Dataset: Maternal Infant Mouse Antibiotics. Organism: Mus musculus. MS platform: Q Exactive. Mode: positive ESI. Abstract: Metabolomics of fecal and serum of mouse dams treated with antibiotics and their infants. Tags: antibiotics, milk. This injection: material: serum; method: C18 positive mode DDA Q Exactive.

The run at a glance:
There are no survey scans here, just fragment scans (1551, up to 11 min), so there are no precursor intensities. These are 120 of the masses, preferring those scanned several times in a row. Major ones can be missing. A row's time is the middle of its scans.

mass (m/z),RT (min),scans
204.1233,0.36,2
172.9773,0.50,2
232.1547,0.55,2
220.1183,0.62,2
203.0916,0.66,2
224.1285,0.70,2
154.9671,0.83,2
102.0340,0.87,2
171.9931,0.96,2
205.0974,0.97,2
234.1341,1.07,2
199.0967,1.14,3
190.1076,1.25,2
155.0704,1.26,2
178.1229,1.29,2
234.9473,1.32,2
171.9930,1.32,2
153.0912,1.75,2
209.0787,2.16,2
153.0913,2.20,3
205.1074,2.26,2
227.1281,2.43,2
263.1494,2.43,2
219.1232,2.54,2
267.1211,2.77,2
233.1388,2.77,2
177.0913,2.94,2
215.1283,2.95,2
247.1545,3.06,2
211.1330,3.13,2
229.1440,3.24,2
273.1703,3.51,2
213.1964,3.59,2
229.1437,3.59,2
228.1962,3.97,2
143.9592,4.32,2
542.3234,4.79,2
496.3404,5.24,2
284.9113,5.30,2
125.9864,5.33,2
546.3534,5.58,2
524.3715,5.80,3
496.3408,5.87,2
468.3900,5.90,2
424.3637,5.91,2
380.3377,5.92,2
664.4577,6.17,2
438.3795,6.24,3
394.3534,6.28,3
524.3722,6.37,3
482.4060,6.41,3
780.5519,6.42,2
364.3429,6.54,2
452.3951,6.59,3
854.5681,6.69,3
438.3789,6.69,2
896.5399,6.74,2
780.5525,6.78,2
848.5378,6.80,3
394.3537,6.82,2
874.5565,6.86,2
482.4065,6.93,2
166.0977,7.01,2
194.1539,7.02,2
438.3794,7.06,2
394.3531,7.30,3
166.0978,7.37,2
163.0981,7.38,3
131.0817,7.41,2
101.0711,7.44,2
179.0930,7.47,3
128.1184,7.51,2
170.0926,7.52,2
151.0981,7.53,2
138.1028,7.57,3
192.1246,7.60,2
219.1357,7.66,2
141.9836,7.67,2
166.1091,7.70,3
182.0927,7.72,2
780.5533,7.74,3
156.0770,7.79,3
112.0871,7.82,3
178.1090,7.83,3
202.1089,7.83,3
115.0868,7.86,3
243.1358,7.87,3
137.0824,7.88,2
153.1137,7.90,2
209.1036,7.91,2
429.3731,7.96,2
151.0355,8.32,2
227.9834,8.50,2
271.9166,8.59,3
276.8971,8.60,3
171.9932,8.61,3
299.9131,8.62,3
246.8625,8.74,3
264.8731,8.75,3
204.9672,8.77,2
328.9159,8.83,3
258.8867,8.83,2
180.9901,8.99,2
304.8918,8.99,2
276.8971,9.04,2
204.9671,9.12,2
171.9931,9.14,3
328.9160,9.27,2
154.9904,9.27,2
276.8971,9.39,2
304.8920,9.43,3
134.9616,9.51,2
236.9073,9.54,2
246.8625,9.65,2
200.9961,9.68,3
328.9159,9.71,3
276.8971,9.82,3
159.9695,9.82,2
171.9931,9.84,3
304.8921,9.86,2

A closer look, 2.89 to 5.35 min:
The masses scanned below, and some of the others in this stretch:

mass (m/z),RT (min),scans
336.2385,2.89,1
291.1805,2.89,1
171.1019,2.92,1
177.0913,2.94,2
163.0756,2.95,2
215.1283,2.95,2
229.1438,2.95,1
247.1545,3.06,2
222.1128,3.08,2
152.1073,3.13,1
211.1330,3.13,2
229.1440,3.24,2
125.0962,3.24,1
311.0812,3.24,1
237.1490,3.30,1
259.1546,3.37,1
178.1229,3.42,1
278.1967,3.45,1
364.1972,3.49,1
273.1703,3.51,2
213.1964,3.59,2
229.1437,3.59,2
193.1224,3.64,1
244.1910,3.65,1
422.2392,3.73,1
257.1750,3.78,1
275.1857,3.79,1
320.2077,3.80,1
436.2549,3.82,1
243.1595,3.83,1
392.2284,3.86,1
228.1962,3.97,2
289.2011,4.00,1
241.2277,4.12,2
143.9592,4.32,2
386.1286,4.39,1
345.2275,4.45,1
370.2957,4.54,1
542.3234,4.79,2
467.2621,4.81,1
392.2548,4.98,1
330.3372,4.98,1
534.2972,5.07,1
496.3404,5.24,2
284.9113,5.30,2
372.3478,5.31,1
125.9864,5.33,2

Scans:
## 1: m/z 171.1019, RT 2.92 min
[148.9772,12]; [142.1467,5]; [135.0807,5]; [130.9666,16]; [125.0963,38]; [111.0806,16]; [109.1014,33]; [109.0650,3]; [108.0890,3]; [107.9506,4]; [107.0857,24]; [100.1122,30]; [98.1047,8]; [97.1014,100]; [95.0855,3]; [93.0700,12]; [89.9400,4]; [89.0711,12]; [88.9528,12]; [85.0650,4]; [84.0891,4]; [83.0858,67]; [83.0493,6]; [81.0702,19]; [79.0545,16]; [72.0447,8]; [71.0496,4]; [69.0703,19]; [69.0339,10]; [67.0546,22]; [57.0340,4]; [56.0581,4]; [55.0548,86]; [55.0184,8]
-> Composition C9H15O3+; not identified further. Estimated probability 1.00. Likely class: Lactones.
Peak assignments: 135.0807 C9H11O+ loss of 2 H2O; 125.0963 C8H13O+ loss of CH2O2; 111.0806 C7H11O+ loss of C2H4O2; 109.1014 C8H13+ loss of CH2O3; 107.0857 C8H11+ loss of CH2O2 + H2O; 97.1014 C7H13+ loss of C2H2O3; 93.0700 C7H9+ loss of C2H6O3; 85.0650 C5H9O+ loss of C4H6O2; 83.0858 C6H11+ loss of C3H4O3; 83.0493 C5H7O+ loss of C4H8O2; 81.0702 C6H9+ loss of C3H6O3; 79.0545 C6H7+ loss of C3H8O3; 69.0703 C5H9+; 69.0339 C4H5O+; 67.0546 C5H7+; 55.0548 C4H7+; 55.0184 C3H3O+

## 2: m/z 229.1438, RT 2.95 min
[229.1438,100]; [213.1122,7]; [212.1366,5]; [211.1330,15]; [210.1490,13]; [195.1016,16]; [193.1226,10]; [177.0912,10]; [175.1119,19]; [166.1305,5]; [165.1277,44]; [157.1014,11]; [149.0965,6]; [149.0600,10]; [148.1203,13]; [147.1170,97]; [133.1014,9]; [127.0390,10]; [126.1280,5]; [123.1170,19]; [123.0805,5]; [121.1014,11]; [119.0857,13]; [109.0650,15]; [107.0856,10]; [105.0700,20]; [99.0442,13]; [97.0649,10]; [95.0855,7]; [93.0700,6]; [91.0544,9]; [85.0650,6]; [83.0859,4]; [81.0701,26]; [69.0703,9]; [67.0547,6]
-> Level 3: C12H20O4 | [M+H]+ | FA 12:2;O2 or isomer. Only the carbons, unsaturation and extra oxygens of the chain are known.
Peak assignments: 229.1438 C12H21O4+ (precursor); 193.1226 C12H17O2+ loss of 2 H2O; 175.1119 C12H15O+ loss of 3 H2O; 165.1277 C11H17O+ loss of CH2O2 + H2O; 157.1014 C12H13+; 147.1170 C11H15+; 133.1014 C10H13+; 123.1170 C9H15+; 123.0805 C8H11O+; 121.1014 C9H13+; 119.0857 C9H11+; 109.0650 C7H9O+; 107.0856 C8H11+; 105.0700 C8H9+; 97.0649 C6H9O+; 95.0855 C7H11+; 93.0700 C7H9+; 91.0544 C7H7+; 85.0650 C5H9O+; 83.0859 C6H11+; 81.0701 C6H9+; 69.0703 C5H9+; 67.0547 C5H7+

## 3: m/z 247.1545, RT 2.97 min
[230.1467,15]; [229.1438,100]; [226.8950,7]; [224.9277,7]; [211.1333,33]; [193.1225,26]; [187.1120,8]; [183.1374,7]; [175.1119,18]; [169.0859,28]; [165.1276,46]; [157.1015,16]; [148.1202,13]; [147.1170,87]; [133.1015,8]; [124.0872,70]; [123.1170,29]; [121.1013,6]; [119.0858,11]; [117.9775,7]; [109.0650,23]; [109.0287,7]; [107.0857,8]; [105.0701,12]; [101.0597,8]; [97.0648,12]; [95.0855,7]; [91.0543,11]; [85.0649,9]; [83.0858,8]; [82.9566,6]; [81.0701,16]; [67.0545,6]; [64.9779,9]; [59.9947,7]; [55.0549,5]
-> Ion C12H23O5+, likely [M+H]+ of C12H22O5; structure open. Estimated probability 0.96.
Peak assignments: 229.1438 C12H21O4+ loss of H2O; 211.1333 C12H19O3+ loss of 2 H2O; 193.1225 C12H17O2+ loss of 3 H2O; 183.1374 C11H19O2+ loss of CH2O2 + H2O; 175.1119 C12H15O+; 169.0859 C9H13O3+; 165.1276 C11H17O+; 157.1015 C12H13+; 147.1170 C11H15+; 133.1015 C10H13+; 123.1170 C9H15+; 121.1013 C9H13+; 119.0858 C9H11+; 109.0650 C7H9O+; 109.0287 C6H5O2+; 107.0857 C8H11+; 105.0701 C8H9+; 101.0597 C5H9O2+; 97.0648 C6H9O+; 95.0855 C7H11+; 91.0543 C7H7+; 85.0649 C5H9O+; 83.0858 C6H11+; 81.0701 C6H9+; 67.0545 C5H7+; 55.0549 C4H7+

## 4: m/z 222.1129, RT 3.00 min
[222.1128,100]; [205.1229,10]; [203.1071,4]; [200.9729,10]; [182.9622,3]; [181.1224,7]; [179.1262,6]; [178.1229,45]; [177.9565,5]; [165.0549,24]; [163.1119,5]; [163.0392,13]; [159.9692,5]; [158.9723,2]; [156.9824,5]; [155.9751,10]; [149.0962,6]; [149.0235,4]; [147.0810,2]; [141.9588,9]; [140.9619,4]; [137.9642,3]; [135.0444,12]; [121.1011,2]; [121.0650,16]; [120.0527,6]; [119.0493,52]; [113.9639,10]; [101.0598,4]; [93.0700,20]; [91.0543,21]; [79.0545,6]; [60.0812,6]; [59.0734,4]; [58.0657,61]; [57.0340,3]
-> Composition C12H16NO3+; not identified further. Estimated probability 1.00.
Peak assignments: 222.1128 C12H16NO3+ (precursor); 178.1229 C11H16NO+ loss of CO2; 165.0549 C9H9O3+ loss of C3H7N; 163.1119 C11H15O+ loss of CHNO2; 163.0392 C9H7O3+ loss of C3H9N; 149.0962 C10H13O+ loss of C2H3NO2; 149.0235 C8H5O3+ loss of C4H11N; 135.0444 C8H7O2+ loss of C4H9NO; 121.0650 C8H9O+; 119.0493 C8H7O+; 101.0598 C5H9O2+; 93.0700 C7H9+; 91.0543 C7H7+; 79.0545 C6H7+; 60.0812 C3H10N+; 58.0657 C3H8N+; 57.0340 C3H5O+

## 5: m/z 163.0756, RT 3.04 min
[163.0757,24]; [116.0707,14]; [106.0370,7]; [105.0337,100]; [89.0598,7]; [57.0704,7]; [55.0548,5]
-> Composition C10H11O2+; not identified further. Possibly formed in the source. Estimated probability 1.00.
Peak assignments: 163.0757 C10H11O2+ (precursor); 105.0337 C7H5O+ loss of C3H6O; 55.0548 C4H7+

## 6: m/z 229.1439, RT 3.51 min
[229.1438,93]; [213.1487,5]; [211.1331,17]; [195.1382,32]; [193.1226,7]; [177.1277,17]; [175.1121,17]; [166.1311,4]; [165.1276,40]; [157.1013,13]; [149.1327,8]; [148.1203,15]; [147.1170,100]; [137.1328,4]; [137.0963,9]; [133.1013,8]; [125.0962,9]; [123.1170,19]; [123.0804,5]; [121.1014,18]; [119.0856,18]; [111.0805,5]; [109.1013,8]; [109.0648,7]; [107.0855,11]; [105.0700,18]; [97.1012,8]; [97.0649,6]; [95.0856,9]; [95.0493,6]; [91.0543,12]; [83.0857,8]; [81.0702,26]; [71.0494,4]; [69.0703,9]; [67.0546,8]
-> C12H20O4, [M+H]+: FA 12:2;O2 or an isomer (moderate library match).
Peak assignments: 229.1438 C12H21O4+ (precursor); 193.1226 C12H17O2+ loss of 2 H2O; 175.1121 C12H15O+ loss of 3 H2O; 165.1276 C11H17O+ loss of CH2O2 + H2O; 157.1013 C12H13+; 147.1170 C11H15+; 137.1328 C10H17+ loss of C2H4O4; 133.1013 C10H13+; 123.1170 C9H15+; 123.0804 C8H11O+; 121.1014 C9H13+; 119.0856 C9H11+; 109.1013 C8H13+; 109.0648 C7H9O+; 107.0855 C8H11+; 105.0700 C8H9+; 97.0649 C6H9O+; 95.0856 C7H11+; 95.0493 C6H7O+; 91.0543 C7H7+; 83.0857 C6H11+; 81.0702 C6H9+; 71.0494 C4H7O+; 69.0703 C5H9+; 67.0546 C5H7+

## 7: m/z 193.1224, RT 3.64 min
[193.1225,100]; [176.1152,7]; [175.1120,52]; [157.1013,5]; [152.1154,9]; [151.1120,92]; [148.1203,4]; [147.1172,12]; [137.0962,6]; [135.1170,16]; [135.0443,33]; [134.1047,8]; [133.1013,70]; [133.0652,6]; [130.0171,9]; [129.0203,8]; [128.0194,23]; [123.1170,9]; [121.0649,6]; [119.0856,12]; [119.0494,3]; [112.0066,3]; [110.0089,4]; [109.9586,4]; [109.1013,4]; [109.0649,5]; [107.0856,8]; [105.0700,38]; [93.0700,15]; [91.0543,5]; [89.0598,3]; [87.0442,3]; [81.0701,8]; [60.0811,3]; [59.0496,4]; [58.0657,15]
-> Appears at about the same time as scan 6, and the two masses fit one molecule, C12H20O4, as [M+H]+ there and [M+H-2H2O]+ here. That would make the ion C12H17O2+.
Peak assignments: 193.1225 C12H17O2+ (precursor); 175.1120 C12H15O+ loss of H2O; 157.1013 C12H13+ loss of 2 H2O; 151.1120 C10H15O+ loss of C2H2O; 147.1172 C11H15+ loss of CH2O2; 137.0962 C9H13O+ loss of C3H4O; 135.1170 C10H15+ loss of C2H2O2; 135.0443 C8H7O2+ loss of C4H10; 133.1013 C10H13+ loss of C2H4O2; 133.0652 C9H9O+ loss of C3H8O; 123.1170 C9H15+ loss of C3H2O2; 121.0649 C8H9O+ loss of C4H8O; 119.0856 C9H11+ loss of C3H6O2; 109.1013 C8H13+ loss of C4H4O2; 109.0649 C7H9O+ loss of C5H8O; 107.0856 C8H11+ loss of C4H6O2; 105.0700 C8H9+ loss of C4H8O2; 93.0700 C7H9+; 91.0543 C7H7+; 81.0701 C6H9+; 59.0496 C3H7O+

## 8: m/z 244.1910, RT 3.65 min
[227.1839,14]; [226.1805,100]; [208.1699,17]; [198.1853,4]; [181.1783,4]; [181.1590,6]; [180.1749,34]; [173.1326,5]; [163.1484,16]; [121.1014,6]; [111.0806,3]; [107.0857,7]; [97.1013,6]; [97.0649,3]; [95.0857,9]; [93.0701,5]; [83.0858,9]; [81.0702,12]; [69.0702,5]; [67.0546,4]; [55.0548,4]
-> Ion C13H26NO3+, likely [M+H]+ of C13H25NO3; structure open. Estimated probability 0.98. Likely class: Fatty Acyls.
Possible structures for C13H25NO3 [M+H]+ (probability): 0.21 13-amino-13-oxotridecanoic acid, NC(=O)CCCCCCCCCCCC(=O)O (in silico); 0.79 other
Peak assignments: 226.1805 C13H24NO2+ loss of H2O; 208.1699 C13H22NO+ loss of 2 H2O; 198.1853 C12H24NO+ loss of CH2O2; 181.1590 C12H21O+ loss of CH5NO2; 180.1749 C12H22N+ loss of CH2O2 + H2O; 173.1326 C13H17+; 163.1484 C12H19+; 121.1014 C9H13+; 107.0857 C8H11+; 97.1013 C7H13+; 95.0857 C7H11+; 93.0701 C7H9+; 83.0858 C6H11+; 81.0702 C6H9+; 69.0702 C5H9+

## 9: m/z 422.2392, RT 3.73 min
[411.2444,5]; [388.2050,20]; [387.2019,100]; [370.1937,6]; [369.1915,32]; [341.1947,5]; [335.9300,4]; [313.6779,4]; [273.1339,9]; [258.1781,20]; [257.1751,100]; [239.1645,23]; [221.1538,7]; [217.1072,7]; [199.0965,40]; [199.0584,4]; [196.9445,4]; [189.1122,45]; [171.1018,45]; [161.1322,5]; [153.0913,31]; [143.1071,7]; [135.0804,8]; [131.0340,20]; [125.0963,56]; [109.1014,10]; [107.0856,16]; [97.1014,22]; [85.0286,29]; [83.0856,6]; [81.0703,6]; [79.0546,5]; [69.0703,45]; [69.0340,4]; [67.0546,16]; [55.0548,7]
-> Ion C19H36NO9+, likely [M+NH4]+ of C19H32O9; structure open. Estimated probability 0.98.
Peak assignments: 387.2019 C19H31O8+ loss of H2O + NH3; 369.1915 C19H29O7+ loss of 2 H2O + NH3; 273.1339 C13H21O6+; 257.1751 C14H25O4+; 239.1645 C14H23O3+; 221.1538 C14H21O2+; 217.1072 C10H17O5+; 199.0965 C10H15O4+; 189.1122 C9H17O4+; 171.1018 C9H15O3+; 161.1322 C12H17+; 153.0913 C9H13O2+; 143.1071 C8H15O2+; 135.0804 C9H11O+; 131.0340 C5H7O4+; 125.0963 C8H13O+; 109.1014 C8H13+; 107.0856 C8H11+; 97.1014 C7H13+; 85.0286 C4H5O2+; 83.0856 C6H11+; 81.0703 C6H9+; 79.0546 C6H7+; 69.0703 C5H9+; 69.0340 C4H5O+; 67.0546 C5H7+; 55.0548 C4H7+

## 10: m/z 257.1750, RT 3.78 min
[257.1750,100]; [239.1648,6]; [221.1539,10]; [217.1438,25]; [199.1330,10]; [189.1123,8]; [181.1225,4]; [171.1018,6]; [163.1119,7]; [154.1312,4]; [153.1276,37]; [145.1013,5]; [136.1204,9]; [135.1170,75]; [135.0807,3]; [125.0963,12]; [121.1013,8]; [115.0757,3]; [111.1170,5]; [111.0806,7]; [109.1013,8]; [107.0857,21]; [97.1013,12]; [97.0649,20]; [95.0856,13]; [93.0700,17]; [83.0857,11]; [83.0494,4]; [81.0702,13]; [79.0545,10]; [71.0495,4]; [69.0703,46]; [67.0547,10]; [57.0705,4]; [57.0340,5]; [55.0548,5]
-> Composition C14H25O4+; not identified further. Estimated probability 0.99.
Peak assignments: 257.1750 C14H25O4+ (precursor); 239.1648 C14H23O3+ loss of H2O; 221.1539 C14H21O2+ loss of 2 H2O; 217.1438 C11H21O4+ loss of C3H4; 199.1330 C11H19O3+ loss of C3H6O; 189.1123 C9H17O4+ loss of C5H8; 181.1225 C11H17O2+ loss of C3H8O2; 171.1018 C9H15O3+ loss of C5H10O; 163.1119 C11H15O+; 153.1276 C10H17O+; 145.1013 C11H13+; 135.1170 C10H15+; 135.0807 C9H11O+; 125.0963 C8H13O+; 121.1013 C9H13+; 115.0757 C6H11O2+; 111.1170 C8H15+; 111.0806 C7H11O+; 109.1013 C8H13+; 107.0857 C8H11+; 97.1013 C7H13+; 97.0649 C6H9O+; 95.0856 C7H11+; 93.0700 C7H9+; 83.0857 C6H11+; 83.0494 C5H7O+; 81.0702 C6H9+; 79.0545 C6H7+; 71.0495 C4H7O+; 69.0703 C5H9+; 67.0547 C5H7+; 57.0705 C4H9+; 57.0340 C3H5O+; 55.0548 C4H7+

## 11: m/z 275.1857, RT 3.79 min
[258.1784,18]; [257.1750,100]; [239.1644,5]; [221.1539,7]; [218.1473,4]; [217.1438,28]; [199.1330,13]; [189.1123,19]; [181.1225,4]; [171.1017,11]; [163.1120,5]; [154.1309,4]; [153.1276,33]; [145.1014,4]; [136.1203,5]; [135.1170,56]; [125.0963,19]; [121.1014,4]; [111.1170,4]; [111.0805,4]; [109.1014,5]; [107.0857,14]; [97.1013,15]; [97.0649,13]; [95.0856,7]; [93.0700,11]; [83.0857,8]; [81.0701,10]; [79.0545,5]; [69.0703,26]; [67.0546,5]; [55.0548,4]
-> Tentatively 11-(3-hydroxypropoxy)-11-oxoundecanoic acid, O=C(O)CCCCCCCCCC(=O)OCCCO (C14H26O5, [M+H]+). Estimated probability 0.55.
Possible structures for C14H26O5 [M+H]+ (probability): 0.55 11-(3-hydroxypropoxy)-11-oxoundecanoic acid, O=C(O)CCCCCCCCCC(=O)OCCCO; 0.45 other
Peak assignments: 257.1750 C14H25O4+ loss of H2O; 239.1644 C14H23O3+ loss of 2 H2O; 221.1539 C14H21O2+ loss of 3 H2O; 217.1438 C11H21O4+ loss of C3H6O; 199.1330 C11H19O3+ loss of C3H8O2; 189.1123 C9H17O4+ loss of C5H10O; 171.1017 C9H15O3+; 163.1120 C11H15O+; 153.1276 C10H17O+; 135.1170 C10H15+; 125.0963 C8H13O+; 121.1014 C9H13+; 111.0805 C7H11O+; 109.1014 C8H13+; 107.0857 C8H11+; 97.1013 C7H13+; 97.0649 C6H9O+; 95.0856 C7H11+; 93.0700 C7H9+; 83.0857 C6H11+; 81.0701 C6H9+; 79.0545 C6H7+; 69.0703 C5H9+; 67.0546 C5H7+; 55.0548 C4H7+

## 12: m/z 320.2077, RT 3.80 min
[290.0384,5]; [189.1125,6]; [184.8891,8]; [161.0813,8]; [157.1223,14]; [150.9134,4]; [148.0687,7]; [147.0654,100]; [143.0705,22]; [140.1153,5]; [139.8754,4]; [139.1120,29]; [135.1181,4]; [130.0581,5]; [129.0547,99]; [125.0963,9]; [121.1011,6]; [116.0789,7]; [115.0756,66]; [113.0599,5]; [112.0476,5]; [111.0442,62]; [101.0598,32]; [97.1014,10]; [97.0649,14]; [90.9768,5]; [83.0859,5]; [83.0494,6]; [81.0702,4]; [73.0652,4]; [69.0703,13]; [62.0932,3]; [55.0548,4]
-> Ion C15H30NO6+, likely [M+NH4]+ of C15H26O6; structure open. Estimated probability 0.96.
Peak assignments: 189.1125 C9H17O4+; 161.0813 C7H13O4+; 157.1223 C9H17O2+; 147.0654 C6H11O4+; 143.0705 C7H11O3+; 139.1120 C9H15O+; 129.0547 C6H9O3+; 125.0963 C8H13O+; 121.1011 C9H13+; 115.0756 C6H11O2+; 113.0599 C6H9O2+; 111.0442 C6H7O2+; 101.0598 C5H9O2+; 97.1014 C7H13+; 97.0649 C6H9O+; 83.0859 C6H11+; 83.0494 C5H7O+; 81.0702 C6H9+; 73.0652 C4H9O+; 69.0703 C5H9+

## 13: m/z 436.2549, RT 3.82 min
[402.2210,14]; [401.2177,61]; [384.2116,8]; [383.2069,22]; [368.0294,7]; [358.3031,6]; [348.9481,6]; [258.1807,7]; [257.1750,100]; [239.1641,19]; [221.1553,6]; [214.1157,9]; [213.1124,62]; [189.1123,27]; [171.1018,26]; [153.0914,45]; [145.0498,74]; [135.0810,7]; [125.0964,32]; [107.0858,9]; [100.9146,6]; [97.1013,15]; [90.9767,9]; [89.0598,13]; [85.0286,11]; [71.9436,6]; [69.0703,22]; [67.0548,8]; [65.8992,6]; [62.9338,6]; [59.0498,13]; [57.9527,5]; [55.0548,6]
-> Ion C20H38NO9+, likely [M+NH4]+ of C20H34O9; structure open. Estimated probability 0.93.
Peak assignments: 401.2177 C20H33O8+ loss of H2O + NH3; 383.2069 C20H31O7+ loss of 2 H2O + NH3; 257.1750 C14H25O4+; 239.1641 C14H23O3+; 213.1124 C11H17O4+; 189.1123 C9H17O4+; 171.1018 C9H15O3+; 153.0914 C9H13O2+; 145.0498 C6H9O4+; 135.0810 C9H11O+; 125.0964 C8H13O+; 107.0858 C8H11+; 97.1013 C7H13+; 89.0598 C4H9O2+; 85.0286 C4H5O2+; 69.0703 C5H9+; 67.0548 C5H7+; 59.0498 C3H7O+; 55.0548 C4H7+

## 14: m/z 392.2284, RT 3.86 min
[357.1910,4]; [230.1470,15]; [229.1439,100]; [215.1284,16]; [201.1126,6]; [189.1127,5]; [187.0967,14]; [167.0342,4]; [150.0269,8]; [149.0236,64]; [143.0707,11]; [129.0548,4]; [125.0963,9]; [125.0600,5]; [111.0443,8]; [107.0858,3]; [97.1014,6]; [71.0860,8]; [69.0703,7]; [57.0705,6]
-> Ion C18H34NO8+, likely [M+NH4]+ of C18H30O8; structure open. Estimated probability 0.97. Likely class: Carboxylic acids and derivatives.
Possible structures for C18H30O8 [M+NH4]+ (probability): 0.17 CC(C)(COC(=O)CCCCCC(=O)O)COC(=O)CCCCC(=O)O (in silico); 0.03 CC(CCOC(=O)CCCCC(=O)O)CCOC(=O)CCCCC(=O)O; 0.80 other
Peak assignments: 357.1910 C18H29O7+ loss of H2O + NH3; 229.1439 C12H21O4+; 215.1284 C11H19O4+; 201.1126 C10H17O4+; 189.1127 C9H17O4+; 187.0967 C9H15O4+; 167.0342 C8H7O4+; 149.0236 C8H5O3+; 143.0707 C7H11O3+; 129.0548 C6H9O3+; 125.0963 C8H13O+; 125.0600 C7H9O2+; 111.0443 C6H7O2+; 97.1014 C7H13+; 71.0860 C5H11+; 69.0703 C5H9+; 57.0705 C4H9+

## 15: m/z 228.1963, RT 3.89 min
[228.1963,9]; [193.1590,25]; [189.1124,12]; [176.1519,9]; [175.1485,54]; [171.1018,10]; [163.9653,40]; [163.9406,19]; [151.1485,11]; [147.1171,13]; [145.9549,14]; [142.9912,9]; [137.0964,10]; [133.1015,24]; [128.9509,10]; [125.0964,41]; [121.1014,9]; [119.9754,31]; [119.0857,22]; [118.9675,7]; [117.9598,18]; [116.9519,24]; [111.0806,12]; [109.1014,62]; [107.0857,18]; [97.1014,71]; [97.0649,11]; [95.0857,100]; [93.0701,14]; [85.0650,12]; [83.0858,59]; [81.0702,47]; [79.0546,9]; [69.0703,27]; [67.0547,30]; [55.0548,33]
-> Composition C13H26NO2+; not identified further. Estimated probability 1.00.
Peak assignments: 228.1963 C13H26NO2+ (precursor); 193.1590 C13H21O+ loss of H2O + NH3; 175.1485 C13H19+ loss of 2 H2O + NH3; 151.1485 C11H19+ loss of C2H7NO2; 147.1171 C11H15+; 133.1015 C10H13+; 125.0964 C8H13O+; 121.1014 C9H13+; 119.0857 C9H11+; 111.0806 C7H11O+; 109.1014 C8H13+; 107.0857 C8H11+; 97.1014 C7H13+; 97.0649 C6H9O+; 95.0857 C7H11+; 93.0701 C7H9+; 85.0650 C5H9O+; 83.0858 C6H11+; 81.0702 C6H9+; 79.0546 C6H7+; 69.0703 C5H9+; 67.0547 C5H7+; 55.0548 C4H7+

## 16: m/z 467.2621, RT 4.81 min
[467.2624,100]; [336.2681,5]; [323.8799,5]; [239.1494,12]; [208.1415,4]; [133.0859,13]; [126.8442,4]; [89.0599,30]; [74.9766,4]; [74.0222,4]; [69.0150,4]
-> Ion C23H40NaO8+, likely [M+Na]+ of C23H40O8; structure open. Another ion of the same compound would help confirm this. Estimated probability 0.91.
Peak assignments: 467.2624 C23H40NaO8+ (precursor); 239.1494 C10H23O6+; 133.0859 C6H13O3+; 89.0599 C4H9O2+

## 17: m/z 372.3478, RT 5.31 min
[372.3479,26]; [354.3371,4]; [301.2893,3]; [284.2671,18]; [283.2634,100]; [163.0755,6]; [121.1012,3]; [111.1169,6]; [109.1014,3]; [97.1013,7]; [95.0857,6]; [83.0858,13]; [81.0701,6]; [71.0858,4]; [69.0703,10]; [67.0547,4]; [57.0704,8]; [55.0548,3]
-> Composition C22H46NO3+; not identified further. Estimated probability 0.94.
Peak assignments: 372.3479 C22H46NO3+ (precursor); 283.2634 C18H35O2+ loss of C4H11NO; 111.1169 C8H15+; 97.1013 C7H13+; 95.0857 C7H11+; 83.0858 C6H11+; 81.0701 C6H9+; 71.0858 C5H11+; 69.0703 C5H9+; 67.0547 C5H7+; 57.0704 C4H9+

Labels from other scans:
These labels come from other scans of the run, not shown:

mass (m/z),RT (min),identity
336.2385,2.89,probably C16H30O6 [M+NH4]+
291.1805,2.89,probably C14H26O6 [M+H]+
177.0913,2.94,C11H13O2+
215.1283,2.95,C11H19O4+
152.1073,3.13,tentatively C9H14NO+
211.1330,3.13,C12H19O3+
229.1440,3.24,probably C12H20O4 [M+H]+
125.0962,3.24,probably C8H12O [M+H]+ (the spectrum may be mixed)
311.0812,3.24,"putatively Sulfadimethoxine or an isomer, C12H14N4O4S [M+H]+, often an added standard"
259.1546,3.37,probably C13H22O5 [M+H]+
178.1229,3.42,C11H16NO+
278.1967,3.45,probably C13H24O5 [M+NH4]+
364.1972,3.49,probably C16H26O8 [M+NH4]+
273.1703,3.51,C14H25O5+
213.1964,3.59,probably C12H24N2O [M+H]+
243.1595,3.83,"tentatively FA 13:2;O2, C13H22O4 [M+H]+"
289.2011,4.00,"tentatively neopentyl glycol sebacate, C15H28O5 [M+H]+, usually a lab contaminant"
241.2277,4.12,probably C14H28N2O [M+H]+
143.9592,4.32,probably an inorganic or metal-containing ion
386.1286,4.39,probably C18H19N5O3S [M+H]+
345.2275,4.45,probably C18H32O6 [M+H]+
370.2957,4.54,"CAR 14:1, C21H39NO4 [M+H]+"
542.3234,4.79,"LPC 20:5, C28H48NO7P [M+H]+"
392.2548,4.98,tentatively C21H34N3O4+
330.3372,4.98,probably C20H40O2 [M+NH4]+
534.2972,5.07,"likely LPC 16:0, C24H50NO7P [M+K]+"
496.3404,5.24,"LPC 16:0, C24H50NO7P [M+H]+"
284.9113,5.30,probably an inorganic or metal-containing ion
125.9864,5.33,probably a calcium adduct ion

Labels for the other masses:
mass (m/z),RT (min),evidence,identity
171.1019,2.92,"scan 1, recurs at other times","C9H15O3+ (perhaps background, or a peak's tail)"
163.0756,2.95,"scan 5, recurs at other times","C10H11O2+ (perhaps background, or a peak's tail)"
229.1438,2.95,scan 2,"tentatively FA 12:2;O2 or an isomer, C12H20O4 [M+H]+"
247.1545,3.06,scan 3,probably C12H22O5 [M+H]+
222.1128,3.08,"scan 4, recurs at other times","C12H16NO3+ (perhaps background, or a peak's tail)"
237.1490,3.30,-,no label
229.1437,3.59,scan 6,"tentatively FA 12:2;O2 or an isomer, C12H20O4 [M+H]+"
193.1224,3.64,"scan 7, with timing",probably [M+H-2H2O]+ of the molecule that gives 229.1437 (tentatively FA 12:2;O2 or an isomer)
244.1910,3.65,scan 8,probably C13H25NO3 [M+H]+
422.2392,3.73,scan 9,probably C19H32O9 [M+NH4]+
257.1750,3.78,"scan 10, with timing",probably [M+H-H2O]+ of the molecule that gives 275.1857 (tentatively 11-(3-hydroxypropoxy)-11-oxoundecanoic acid)
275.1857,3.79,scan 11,"tentatively 11-(3-hydroxypropoxy)-11-oxoundecanoic acid, C14H26O5 [M+H]+"
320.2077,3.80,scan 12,probably C15H26O6 [M+NH4]+
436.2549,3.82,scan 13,probably C20H34O9 [M+NH4]+
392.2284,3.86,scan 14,probably C18H30O8 [M+NH4]+
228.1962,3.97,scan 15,C13H26NO2+
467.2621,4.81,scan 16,probably C23H40O8 [M+Na]+
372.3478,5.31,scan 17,C22H46NO3+

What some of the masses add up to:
- At 3.59 min, 2 masses probably come from one molecule, tentatively FA 12:2;O2 or an isomer (C12H20O4): 229.1437 [M+H]+ and 193.1224 [M+H-2H2O]+.
- At 3.79 min, 2 masses probably come from one molecule, tentatively 11-(3-hydroxypropoxy)-11-oxoundecanoic acid (C14H26O5): 275.1857 [M+H]+ and 257.1750 [M+H-H2O]+.